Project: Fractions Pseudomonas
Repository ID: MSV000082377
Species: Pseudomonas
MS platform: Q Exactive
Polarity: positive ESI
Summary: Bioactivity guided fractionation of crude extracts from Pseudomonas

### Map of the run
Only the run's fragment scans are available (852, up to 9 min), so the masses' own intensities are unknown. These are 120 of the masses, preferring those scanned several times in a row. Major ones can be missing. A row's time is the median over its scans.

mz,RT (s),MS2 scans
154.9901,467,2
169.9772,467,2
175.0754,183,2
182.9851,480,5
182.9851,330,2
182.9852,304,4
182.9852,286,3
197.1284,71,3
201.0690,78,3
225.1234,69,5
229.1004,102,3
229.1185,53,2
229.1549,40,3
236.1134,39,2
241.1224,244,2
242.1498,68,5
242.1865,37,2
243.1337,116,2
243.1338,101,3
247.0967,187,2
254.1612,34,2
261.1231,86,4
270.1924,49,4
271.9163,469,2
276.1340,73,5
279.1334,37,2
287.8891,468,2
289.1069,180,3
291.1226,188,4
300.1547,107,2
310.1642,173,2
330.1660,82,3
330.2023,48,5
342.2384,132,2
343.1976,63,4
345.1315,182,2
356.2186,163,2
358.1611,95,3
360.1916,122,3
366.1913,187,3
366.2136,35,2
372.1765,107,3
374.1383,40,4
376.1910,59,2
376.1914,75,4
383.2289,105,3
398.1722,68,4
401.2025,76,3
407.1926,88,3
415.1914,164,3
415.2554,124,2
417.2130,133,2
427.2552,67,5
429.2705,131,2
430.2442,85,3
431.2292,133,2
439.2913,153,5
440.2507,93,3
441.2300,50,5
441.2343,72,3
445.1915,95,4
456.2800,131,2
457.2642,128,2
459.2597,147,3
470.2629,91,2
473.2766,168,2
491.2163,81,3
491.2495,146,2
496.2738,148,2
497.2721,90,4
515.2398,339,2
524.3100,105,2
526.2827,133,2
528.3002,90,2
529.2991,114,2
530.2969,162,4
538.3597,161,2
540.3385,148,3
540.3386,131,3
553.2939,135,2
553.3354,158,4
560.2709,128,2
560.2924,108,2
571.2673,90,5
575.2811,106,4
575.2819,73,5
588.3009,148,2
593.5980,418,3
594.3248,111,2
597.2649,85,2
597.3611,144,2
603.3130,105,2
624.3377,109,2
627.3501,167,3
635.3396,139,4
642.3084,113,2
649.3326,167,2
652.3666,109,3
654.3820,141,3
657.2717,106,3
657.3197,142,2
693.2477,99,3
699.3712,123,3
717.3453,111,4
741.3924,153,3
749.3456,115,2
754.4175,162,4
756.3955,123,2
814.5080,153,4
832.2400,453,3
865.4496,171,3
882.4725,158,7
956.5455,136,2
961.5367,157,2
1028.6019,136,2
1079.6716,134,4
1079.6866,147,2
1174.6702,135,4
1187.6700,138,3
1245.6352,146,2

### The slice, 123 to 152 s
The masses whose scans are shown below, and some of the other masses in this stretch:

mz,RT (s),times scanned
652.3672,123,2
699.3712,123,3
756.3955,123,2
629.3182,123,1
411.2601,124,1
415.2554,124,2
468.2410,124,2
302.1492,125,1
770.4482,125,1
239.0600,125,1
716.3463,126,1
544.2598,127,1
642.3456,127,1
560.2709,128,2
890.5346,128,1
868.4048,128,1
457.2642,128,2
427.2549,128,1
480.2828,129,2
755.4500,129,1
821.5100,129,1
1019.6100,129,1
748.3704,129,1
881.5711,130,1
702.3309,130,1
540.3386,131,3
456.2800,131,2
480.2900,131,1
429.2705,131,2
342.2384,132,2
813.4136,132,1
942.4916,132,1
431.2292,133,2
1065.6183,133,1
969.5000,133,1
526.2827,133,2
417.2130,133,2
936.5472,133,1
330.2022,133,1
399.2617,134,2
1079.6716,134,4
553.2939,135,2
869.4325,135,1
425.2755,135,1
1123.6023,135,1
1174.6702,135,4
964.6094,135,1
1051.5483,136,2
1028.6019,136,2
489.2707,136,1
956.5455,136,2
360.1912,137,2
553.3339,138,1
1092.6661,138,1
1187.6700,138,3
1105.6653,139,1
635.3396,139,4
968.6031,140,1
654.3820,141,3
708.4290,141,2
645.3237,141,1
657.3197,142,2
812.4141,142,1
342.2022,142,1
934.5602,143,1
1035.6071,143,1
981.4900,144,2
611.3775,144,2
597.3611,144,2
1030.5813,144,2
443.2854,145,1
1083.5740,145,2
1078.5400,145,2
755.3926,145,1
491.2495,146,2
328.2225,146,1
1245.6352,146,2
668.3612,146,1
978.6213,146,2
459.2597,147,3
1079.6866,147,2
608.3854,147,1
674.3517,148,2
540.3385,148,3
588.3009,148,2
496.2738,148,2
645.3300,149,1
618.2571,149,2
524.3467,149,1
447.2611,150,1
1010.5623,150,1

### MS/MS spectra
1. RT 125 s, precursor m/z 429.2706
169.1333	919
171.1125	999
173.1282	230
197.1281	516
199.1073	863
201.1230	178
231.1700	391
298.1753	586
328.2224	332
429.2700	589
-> Composition C20H37N4O6+; not identified further. Class: Polypeptides.
Annotated peaks:
429.2700 C20H37N4O6+ precursor
328.2224 C16H30N3O4+
298.1753 C14H24N3O4+
231.1700 C11H23N2O3+
201.1230 C9H17N2O3+
199.1073 C9H15N2O3+
197.1281 C10H17N2O2+
173.1282 C8H17N2O2+
171.1125 C8H15N2O2+
169.1333 C9H17N2O+

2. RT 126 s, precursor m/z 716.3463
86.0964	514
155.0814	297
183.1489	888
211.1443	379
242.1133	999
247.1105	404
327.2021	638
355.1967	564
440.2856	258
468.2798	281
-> By mass alone: 155.0814 C7H11N2O2+, 86.0964 C5H12N+. Formula: undetermined. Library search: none.

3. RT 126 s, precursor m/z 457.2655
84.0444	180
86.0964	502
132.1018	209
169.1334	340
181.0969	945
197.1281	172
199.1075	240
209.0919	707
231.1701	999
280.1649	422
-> C21H37N4O7+; most likely C21H36N4O7 as [M+H]+. No structure assigned. Class: Polypeptides.
Annotated peaks:
280.1649 C14H22N3O3+
231.1701 C11H23N2O3+
209.0919 C10H13N2O3+
199.1075 C9H15N2O3+
197.1281 C10H17N2O2+
181.0969 C9H13N2O2+
169.1334 C9H17N2O+
132.1018 C6H14NO2+
86.0964 C5H12N+
84.0444 C4H6NO+
Structure candidates for C21H36N4O7 [M+H]+, most likely first:
6% CC(C)CC(NC(=O)C(NC(=O)C1CCCN1C(=O)C(N)CCC(=O)O)C(C)C)C(=O)O (in silico)
5% CCC(C)C(NC(=O)C(NC(=O)C1CCCN1C(=O)C(N)CCC(=O)O)C(C)C)C(=O)O (in silico)
89% none of these

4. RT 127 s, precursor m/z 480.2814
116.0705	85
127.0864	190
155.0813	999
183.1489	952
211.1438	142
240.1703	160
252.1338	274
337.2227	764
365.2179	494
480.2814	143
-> [M+H]+ of C23H37N5O6; a weak lead is CCC(C)C(NC(=O)C1CCCN1C(=O)CNC(=O)C1CCCN1)C(=O)N1CCCC1C(=O)O or something close to it. Class: Polypeptides.
Annotated peaks:
480.2814 C23H38N5O6+ precursor
365.2179 C18H29N4O4+
337.2227 C17H29N4O3+
252.1338 C12H18N3O3+
240.1703 C12H22N3O2+
211.1438 C11H19N2O2+
183.1489 C10H19N2O+
155.0813 C7H11N2O2+
127.0864 C6H11N2O+
116.0705 C5H10NO2+

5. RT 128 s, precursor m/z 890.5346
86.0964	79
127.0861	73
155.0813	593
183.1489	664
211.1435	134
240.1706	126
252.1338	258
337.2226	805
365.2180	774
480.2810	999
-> By mass alone: 155.0813 C7H11N2O2+, 86.0964 C5H12N+. Formula: undetermined. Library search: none.

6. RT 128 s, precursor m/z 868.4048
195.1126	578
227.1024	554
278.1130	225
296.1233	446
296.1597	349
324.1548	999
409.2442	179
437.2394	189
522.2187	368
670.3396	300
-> C37H58N9O15+; most likely C37H57N9O15 as [M+H]+. No structure assigned.
Annotated peaks:
296.1597 C14H22N3O4+
296.1233 C13H18N3O5+
195.1126 C10H15N2O2+

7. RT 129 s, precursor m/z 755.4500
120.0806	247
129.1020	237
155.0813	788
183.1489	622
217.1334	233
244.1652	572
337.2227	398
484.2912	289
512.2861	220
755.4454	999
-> By mass alone: 155.0813 C7H11N2O2+, 120.0806 C8H10N+. Formula: undetermined. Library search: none.

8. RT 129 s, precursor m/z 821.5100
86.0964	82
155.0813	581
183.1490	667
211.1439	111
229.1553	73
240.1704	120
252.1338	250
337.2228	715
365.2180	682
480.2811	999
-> By mass alone: 155.0813 C7H11N2O2+, 86.0964 C5H12N+. Formula: undetermined. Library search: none.

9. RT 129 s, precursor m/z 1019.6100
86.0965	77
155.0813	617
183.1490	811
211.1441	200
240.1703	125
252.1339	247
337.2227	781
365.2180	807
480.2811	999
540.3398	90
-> By mass alone: 155.0813 C7H11N2O2+, 86.0965 C5H12N+. Formula: undetermined. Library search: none.

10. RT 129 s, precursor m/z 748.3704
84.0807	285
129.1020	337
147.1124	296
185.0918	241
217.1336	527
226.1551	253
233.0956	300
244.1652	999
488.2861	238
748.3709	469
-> [M+H]+ of C35H53N7O9S; probably CSCCC(NC(=O)C(N)CCC(=O)O)C(=O)N1CCCC1C(=O)NC(Cc1ccccc1)C(=O)N1CCCC1C(=O)NC(CCCCN)C(=O)O or a near isomer. Class: Polypeptides.
Annotated peaks:
748.3709 C35H54N7O9S+ precursor
244.1652 C11H22N3O3+
226.1551 C11H20N3O2+
217.1336 C13H17N2O+
185.0918 C8H13N2O3+
147.1124 C6H15N2O2+
129.1020 C6H13N2O+
84.0807 C5H10N+

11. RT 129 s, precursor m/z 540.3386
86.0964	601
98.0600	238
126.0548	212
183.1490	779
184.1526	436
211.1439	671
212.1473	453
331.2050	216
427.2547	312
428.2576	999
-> Composition C26H46N5O7+; not identified further. Class: Polypeptides.
Annotated peaks:
427.2547 C20H35N4O6+
211.1439 C11H19N2O2+
183.1490 C10H19N2O+
126.0548 C6H8NO2+
98.0600 C5H8NO+
86.0964 C5H12N+

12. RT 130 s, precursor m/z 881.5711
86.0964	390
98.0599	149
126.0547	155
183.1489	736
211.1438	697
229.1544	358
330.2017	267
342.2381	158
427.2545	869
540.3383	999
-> By mass alone: 126.0547 C6H8NO2+, 98.0599 C5H8NO+, 86.0964 C5H12N+. Formula: undetermined. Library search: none.

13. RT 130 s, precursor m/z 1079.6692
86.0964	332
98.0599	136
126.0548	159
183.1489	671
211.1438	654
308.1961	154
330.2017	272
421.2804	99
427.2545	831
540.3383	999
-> C52H91N10O14+; most likely C26H45N5O7 as [2M+H]+. No structure assigned. Class: Polypeptides. Another ion of the same compound would help confirm this.
Annotated peaks:
308.1961 C16H26N3O3+
211.1438 C11H19N2O2+
183.1489 C10H19N2O+
126.0548 C6H8NO2+
98.0599 C5H8NO+
86.0964 C5H12N+

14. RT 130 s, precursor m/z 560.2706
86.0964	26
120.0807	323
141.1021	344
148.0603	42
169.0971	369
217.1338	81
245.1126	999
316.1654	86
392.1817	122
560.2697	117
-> [M+H]+ of C27H37N5O8; probably CC(N)C(=O)N1CCCC1C(=O)NC(Cc1ccccc1)C(=O)N1CCCC1C(=O)NC(CCC(=O)O)C(=O)O or a near isomer. Class: Polypeptides.
Annotated peaks:
560.2697 C27H38N5O8+ precursor
392.1817 C19H26N3O6+
316.1654 C17H22N3O3+
245.1126 C10H17N2O5+
217.1338 C13H17N2O+
169.0971 C8H13N2O2+
148.0603 C5H10NO4+
141.1021 C7H13N2O+
120.0807 C8H10N+

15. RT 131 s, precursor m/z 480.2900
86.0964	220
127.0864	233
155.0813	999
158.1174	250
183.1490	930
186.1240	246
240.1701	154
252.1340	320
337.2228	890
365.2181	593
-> By mass alone: 158.1174 C8H16NO2+, 155.0813 C7H11N2O2+, 127.0864 C6H11N2O+, 86.0964 C5H12N+. Ranked ion formulas (unconfirmed): C25H42N3O4S+, score 0.08. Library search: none.

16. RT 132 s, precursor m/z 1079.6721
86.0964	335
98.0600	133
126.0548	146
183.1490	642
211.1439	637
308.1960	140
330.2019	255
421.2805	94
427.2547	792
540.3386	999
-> C52H91N10O14+; most likely C26H45N5O7 as [2M+H]+. No structure assigned. Class: Polypeptides. Another ion of the same compound would help confirm this.
Annotated peaks:
308.1960 C16H26N3O3+
211.1439 C11H19N2O2+
183.1490 C10H19N2O+
126.0548 C6H8NO2+
98.0600 C5H8NO+
86.0964 C5H12N+

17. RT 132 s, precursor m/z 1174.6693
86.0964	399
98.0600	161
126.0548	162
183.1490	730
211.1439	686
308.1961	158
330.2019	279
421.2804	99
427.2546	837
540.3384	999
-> By mass alone: 126.0548 C6H8NO2+, 98.0600 C5H8NO+, 86.0964 C5H12N+. Formula: undetermined. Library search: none.

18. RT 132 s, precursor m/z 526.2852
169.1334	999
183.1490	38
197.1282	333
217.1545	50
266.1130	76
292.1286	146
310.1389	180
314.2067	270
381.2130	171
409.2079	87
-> C24H40N5O8+; most likely C24H39N5O8 as [M+H]+. No structure assigned.
Annotated peaks:
409.2079 C19H29N4O6+
381.2130 C18H29N4O5+
314.2067 C15H28N3O4+
310.1389 C14H20N3O5+
292.1286 C14H18N3O4+
266.1130 C12H16N3O4+
217.1545 C10H21N2O3+
197.1282 C10H17N2O2+
169.1334 C9H17N2O+
Structure candidates for C24H39N5O8 [M+H]+, most likely first:
15% CC(C)C(NC(=O)C(NC(=O)C1CCCN1C(=O)C(NC(=O)C1CCC(=O)N1)C(C)O)C(C)C)C(=O)O (in silico)
85% none of these

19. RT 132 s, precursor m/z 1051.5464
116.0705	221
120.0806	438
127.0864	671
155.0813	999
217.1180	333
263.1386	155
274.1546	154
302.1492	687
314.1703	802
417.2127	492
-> By mass alone: 155.0813 C7H11N2O2+, 127.0864 C6H11N2O+, 120.0806 C8H10N+, 116.0705 C5H10NO2+. Formula: undetermined. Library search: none.

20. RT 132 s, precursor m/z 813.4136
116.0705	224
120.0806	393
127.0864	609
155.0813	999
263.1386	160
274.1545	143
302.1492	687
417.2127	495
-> By mass alone: 155.0813 C7H11N2O2+, 127.0864 C6H11N2O+, 120.0806 C8H10N+, 116.0705 C5H10NO2+. Formula: undetermined. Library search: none.

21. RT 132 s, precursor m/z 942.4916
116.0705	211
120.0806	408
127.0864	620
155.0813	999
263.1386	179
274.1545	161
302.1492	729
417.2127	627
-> By mass alone: 155.0813 C7H11N2O2+, 127.0864 C6H11N2O+, 120.0806 C8H10N+, 116.0705 C5H10NO2+. Formula: undetermined. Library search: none.

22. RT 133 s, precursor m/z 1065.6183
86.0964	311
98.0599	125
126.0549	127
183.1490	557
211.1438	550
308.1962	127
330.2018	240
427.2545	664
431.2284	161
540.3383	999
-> By mass alone: 126.0549 C6H8NO2+, 98.0599 C5H8NO+, 86.0964 C5H12N+. Formula: undetermined. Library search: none.

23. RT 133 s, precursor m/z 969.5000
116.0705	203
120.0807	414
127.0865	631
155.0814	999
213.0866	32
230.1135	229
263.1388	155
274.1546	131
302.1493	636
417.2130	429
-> By mass alone: 155.0814 C7H11N2O2+, 127.0865 C6H11N2O+, 120.0807 C8H10N+, 116.0705 C5H10NO2+. Formula: undetermined. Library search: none.

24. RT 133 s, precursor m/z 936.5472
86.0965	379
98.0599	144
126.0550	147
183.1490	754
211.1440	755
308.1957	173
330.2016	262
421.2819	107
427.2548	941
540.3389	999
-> By mass alone: 126.0550 C6H8NO2+, 98.0599 C5H8NO+, 86.0965 C5H12N+. Formula: undetermined. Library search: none.

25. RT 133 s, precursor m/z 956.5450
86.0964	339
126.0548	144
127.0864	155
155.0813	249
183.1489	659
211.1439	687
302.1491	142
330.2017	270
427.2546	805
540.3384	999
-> By mass alone: 155.0813 C7H11N2O2+, 127.0864 C6H11N2O+, 126.0548 C6H8NO2+, 86.0964 C5H12N+. Formula: undetermined. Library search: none.

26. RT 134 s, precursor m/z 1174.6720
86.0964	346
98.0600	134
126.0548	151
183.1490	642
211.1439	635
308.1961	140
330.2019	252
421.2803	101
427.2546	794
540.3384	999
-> By mass alone: 126.0548 C6H8NO2+, 98.0600 C5H8NO+, 86.0964 C5H12N+. Formula: undetermined. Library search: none.

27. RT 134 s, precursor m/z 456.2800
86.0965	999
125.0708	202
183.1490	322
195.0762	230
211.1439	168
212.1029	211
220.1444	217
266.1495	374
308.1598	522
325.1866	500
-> C21H38N5O6+; most likely C21H37N5O6 as [M+H]+. No structure assigned. A better scan would help confirm this.
Annotated peaks:
325.1866 C15H25N4O4+
308.1598 C15H22N3O4+
266.1495 C13H20N3O3+
220.1444 C12H18N3O+
212.1029 C9H14N3O3+
211.1439 C11H19N2O2+
195.0762 C9H11N2O3+
183.1490 C10H19N2O+
125.0708 C6H9N2O+
86.0965 C5H12N+
Structure candidates for C21H37N5O6 [M+H]+, most likely first:
12% CC(C)CC(NC(=O)C(CCC(N)=O)NC(=O)C1CCCN1C(=O)C(N)C(C)C)C(=O)O (in silico)
4% CCC(C)C(NC(=O)C(CCC(N)=O)NC(=O)C1CCCN1C(=O)C(N)C(C)C)C(=O)O (in silico)
84% none of these

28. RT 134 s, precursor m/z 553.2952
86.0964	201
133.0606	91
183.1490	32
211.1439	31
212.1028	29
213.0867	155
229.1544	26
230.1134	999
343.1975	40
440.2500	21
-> Ion formula probably C25H41N6O8+. A better scan would help confirm this.
Annotated peaks:
230.1134 C9H16N3O4+
213.0867 C9H13N2O4+
133.0606 C4H9N2O3+
86.0964 C5H12N+

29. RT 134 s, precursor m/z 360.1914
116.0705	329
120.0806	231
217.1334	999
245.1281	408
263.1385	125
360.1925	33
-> [M+H]+ of C19H25N3O4; probably Pro-Phe-Pro, O=C(NC(Cc1ccccc1)C(=O)N1CCCC1C(=O)O)C1CCCN1 or a near isomer. Class: Polypeptides.
Annotated peaks:
360.1925 C19H26N3O4+ precursor
263.1385 C14H19N2O3+ (loss of C5H7NO)
245.1281 C14H17N2O2+
217.1334 C13H17N2O+
120.0806 C8H10N+
116.0705 C5H10NO2+

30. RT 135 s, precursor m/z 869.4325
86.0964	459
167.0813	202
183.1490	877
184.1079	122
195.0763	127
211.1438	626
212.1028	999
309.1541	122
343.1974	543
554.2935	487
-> By mass alone: 167.0813 C8H11N2O2+, 86.0964 C5H12N+. Formula: undetermined. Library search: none.

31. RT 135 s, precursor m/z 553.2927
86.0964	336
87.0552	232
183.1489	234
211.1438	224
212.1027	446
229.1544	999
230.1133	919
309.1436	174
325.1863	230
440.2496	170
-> By mass alone: 87.0552 C3H7N2O+, 86.0964 C5H12N+. Formula: undetermined. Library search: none.

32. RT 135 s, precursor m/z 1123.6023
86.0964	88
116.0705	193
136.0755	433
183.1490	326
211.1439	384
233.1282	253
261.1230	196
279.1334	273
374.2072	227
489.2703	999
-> By mass alone: 136.0755 C8H10NO+, 116.0705 C5H10NO2+, 86.0964 C5H12N+. Formula: undetermined. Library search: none.

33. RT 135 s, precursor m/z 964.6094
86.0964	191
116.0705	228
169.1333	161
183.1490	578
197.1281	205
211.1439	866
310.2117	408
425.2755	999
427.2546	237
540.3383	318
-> By mass alone: 169.1333 C9H17N2O+, 116.0705 C5H10NO2+, 86.0964 C5H12N+. Formula: undetermined. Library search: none.

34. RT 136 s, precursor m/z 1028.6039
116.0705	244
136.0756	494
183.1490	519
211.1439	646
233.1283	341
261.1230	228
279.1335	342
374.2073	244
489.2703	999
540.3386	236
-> By mass alone: 136.0756 C8H10NO+, 116.0705 C5H10NO2+. Formula: undetermined. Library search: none.

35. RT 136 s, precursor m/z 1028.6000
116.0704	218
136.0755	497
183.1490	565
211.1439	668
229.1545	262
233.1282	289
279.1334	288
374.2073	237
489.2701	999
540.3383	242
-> By mass alone: 136.0755 C8H10NO+, 116.0704 C5H10NO2+. Formula: undetermined. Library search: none.

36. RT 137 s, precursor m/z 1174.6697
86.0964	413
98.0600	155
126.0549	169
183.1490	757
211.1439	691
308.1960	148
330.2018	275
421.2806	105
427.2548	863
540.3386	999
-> By mass alone: 126.0549 C6H8NO2+, 98.0600 C5H8NO+, 86.0964 C5H12N+. Formula: undetermined. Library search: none.

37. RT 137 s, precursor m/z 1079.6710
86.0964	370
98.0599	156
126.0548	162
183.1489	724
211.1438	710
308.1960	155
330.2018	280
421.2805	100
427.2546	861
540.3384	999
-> Ion formula probably C52H91N10O14+. Another ion of the same compound would help confirm this.
Annotated peaks:
308.1960 C16H26N3O3+
211.1438 C11H19N2O2+
183.1489 C10H19N2O+
126.0548 C6H8NO2+
98.0599 C5H8NO+
86.0964 C5H12N+

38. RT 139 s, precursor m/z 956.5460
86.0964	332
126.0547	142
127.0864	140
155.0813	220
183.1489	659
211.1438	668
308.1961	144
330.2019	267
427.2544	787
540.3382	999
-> By mass alone: 155.0813 C7H11N2O2+, 127.0864 C6H11N2O+, 86.0964 C5H12N+. Formula: undetermined. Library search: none.

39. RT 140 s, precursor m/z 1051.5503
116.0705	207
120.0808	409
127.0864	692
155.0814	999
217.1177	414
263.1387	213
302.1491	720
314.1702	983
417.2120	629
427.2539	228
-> By mass alone: 155.0814 C7H11N2O2+, 127.0864 C6H11N2O+, 120.0808 C8H10N+, 116.0705 C5H10NO2+. Formula: undetermined. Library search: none.

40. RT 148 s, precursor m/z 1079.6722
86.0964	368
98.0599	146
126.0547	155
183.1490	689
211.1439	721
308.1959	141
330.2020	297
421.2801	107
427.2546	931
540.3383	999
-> C52H91N10O14+; most likely C26H45N5O7 as [2M+H]+. No structure assigned. Class: Polypeptides. Another ion of the same compound would help confirm this.
Annotated peaks:
308.1959 C16H26N3O3+
211.1439 C11H19N2O2+
183.1490 C10H19N2O+
126.0547 C6H8NO2+
98.0599 C5H8NO+
86.0964 C5H12N+

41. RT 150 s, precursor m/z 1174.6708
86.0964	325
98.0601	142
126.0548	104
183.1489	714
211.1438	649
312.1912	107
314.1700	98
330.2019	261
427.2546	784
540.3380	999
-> By mass alone: 126.0548 C6H8NO2+, 98.0601 C5H8NO+, 86.0964 C5H12N+. Formula: undetermined. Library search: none.

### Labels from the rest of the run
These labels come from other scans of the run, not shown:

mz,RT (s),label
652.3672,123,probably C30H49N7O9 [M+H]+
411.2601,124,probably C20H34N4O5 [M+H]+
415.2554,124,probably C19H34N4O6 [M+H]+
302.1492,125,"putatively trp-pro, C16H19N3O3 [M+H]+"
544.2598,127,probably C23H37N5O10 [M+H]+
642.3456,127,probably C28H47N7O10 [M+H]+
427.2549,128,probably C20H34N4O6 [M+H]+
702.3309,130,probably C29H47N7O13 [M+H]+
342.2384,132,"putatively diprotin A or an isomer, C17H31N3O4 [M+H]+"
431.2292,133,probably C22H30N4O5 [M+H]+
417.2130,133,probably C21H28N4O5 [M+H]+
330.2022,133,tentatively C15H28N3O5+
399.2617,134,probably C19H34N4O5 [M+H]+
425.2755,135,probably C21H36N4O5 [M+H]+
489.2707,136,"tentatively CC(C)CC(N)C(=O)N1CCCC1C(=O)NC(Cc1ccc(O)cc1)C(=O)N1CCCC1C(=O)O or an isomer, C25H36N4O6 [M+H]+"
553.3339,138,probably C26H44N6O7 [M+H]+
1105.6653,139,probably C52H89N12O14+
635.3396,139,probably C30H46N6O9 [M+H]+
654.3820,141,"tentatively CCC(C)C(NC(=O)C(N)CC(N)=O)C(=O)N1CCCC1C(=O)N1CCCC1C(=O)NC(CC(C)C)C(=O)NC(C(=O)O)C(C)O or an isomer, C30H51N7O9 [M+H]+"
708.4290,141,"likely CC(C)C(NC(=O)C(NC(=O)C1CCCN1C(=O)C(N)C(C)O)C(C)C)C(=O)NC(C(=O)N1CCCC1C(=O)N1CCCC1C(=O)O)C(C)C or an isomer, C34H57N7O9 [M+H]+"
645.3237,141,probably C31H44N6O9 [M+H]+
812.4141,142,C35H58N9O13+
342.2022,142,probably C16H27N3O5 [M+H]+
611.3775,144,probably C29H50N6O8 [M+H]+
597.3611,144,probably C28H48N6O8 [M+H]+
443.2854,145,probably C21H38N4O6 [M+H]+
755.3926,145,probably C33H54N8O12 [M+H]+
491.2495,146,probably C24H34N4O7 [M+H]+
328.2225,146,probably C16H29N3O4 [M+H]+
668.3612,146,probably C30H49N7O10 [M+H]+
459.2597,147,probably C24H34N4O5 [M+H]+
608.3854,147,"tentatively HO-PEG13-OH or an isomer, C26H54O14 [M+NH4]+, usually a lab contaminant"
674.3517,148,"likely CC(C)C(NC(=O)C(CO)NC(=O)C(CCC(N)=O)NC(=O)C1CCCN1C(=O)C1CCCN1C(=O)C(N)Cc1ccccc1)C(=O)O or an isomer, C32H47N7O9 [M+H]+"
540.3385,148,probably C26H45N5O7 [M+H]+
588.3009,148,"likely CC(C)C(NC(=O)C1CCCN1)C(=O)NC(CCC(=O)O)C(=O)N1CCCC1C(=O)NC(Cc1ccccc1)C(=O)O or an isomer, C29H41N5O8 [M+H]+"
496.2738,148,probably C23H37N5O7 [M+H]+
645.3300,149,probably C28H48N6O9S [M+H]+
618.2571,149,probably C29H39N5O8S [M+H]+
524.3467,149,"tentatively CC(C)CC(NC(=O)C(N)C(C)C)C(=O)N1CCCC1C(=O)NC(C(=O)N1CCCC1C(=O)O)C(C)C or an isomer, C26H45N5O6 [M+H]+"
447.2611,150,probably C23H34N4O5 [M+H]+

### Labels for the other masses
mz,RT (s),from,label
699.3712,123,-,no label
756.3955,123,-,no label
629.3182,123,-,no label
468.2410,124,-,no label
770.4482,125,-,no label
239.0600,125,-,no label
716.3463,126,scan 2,no label
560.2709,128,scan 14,"likely CC(N)C(=O)N1CCCC1C(=O)NC(Cc1ccccc1)C(=O)N1CCCC1C(=O)NC(CCC(=O)O)C(=O)O or an isomer, C27H37N5O8 [M+H]+"
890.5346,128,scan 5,no label
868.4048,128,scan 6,probably C37H57N9O15 [M+H]+
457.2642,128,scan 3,probably C21H36N4O7 [M+H]+
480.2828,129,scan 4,"tentatively CCC(C)C(NC(=O)C1CCCN1C(=O)CNC(=O)C1CCCN1)C(=O)N1CCCC1C(=O)O or an isomer, C23H37N5O6 [M+H]+"
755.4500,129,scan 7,no label
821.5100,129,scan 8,no label
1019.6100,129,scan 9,no label
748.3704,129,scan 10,"likely CSCCC(NC(=O)C(N)CCC(=O)O)C(=O)N1CCCC1C(=O)NC(Cc1ccccc1)C(=O)N1CCCC1C(=O)NC(CCCCN)C(=O)O or an isomer, C35H53N7O9S [M+H]+"
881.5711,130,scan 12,no label
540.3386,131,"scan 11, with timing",probably [M+H]+ of the molecule that gives 1079.6716 (C26H45N5O7)
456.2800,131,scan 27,probably C21H37N5O6 [M+H]+
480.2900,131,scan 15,no label
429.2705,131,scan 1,C20H37N4O6+
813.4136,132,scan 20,no label
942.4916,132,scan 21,no label
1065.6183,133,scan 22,no label
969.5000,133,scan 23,no label
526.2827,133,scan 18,probably C24H39N5O8 [M+H]+
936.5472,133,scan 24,no label
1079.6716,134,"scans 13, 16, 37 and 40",probably C26H45N5O7 [2M+H]+
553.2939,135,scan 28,tentatively C25H41N6O8+
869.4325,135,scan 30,no label
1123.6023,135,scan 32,no label
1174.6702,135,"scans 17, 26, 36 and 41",no label
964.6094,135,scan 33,no label
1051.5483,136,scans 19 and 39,no label
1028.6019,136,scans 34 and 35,no label
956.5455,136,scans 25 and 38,no label
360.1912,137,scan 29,"likely Pro-Phe-Pro or an isomer, C19H25N3O4 [M+H]+"
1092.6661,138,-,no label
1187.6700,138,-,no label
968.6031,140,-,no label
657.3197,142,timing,probably [M+Na]+ of the molecule that gives 635.3396 (C30H46N6O9)
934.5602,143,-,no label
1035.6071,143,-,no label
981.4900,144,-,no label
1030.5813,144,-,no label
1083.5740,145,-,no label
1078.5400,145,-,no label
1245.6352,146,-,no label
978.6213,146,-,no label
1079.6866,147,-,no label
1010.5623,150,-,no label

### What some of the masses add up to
- At 134 s, 2 masses probably come from one molecule, C26H45N5O7: 1079.6716 [2M+H]+ and 540.3386 [M+H]+.
- At 139 s, 2 masses probably come from one molecule, C30H46N6O9: 635.3396 [M+H]+ and 657.3197 [M+Na]+.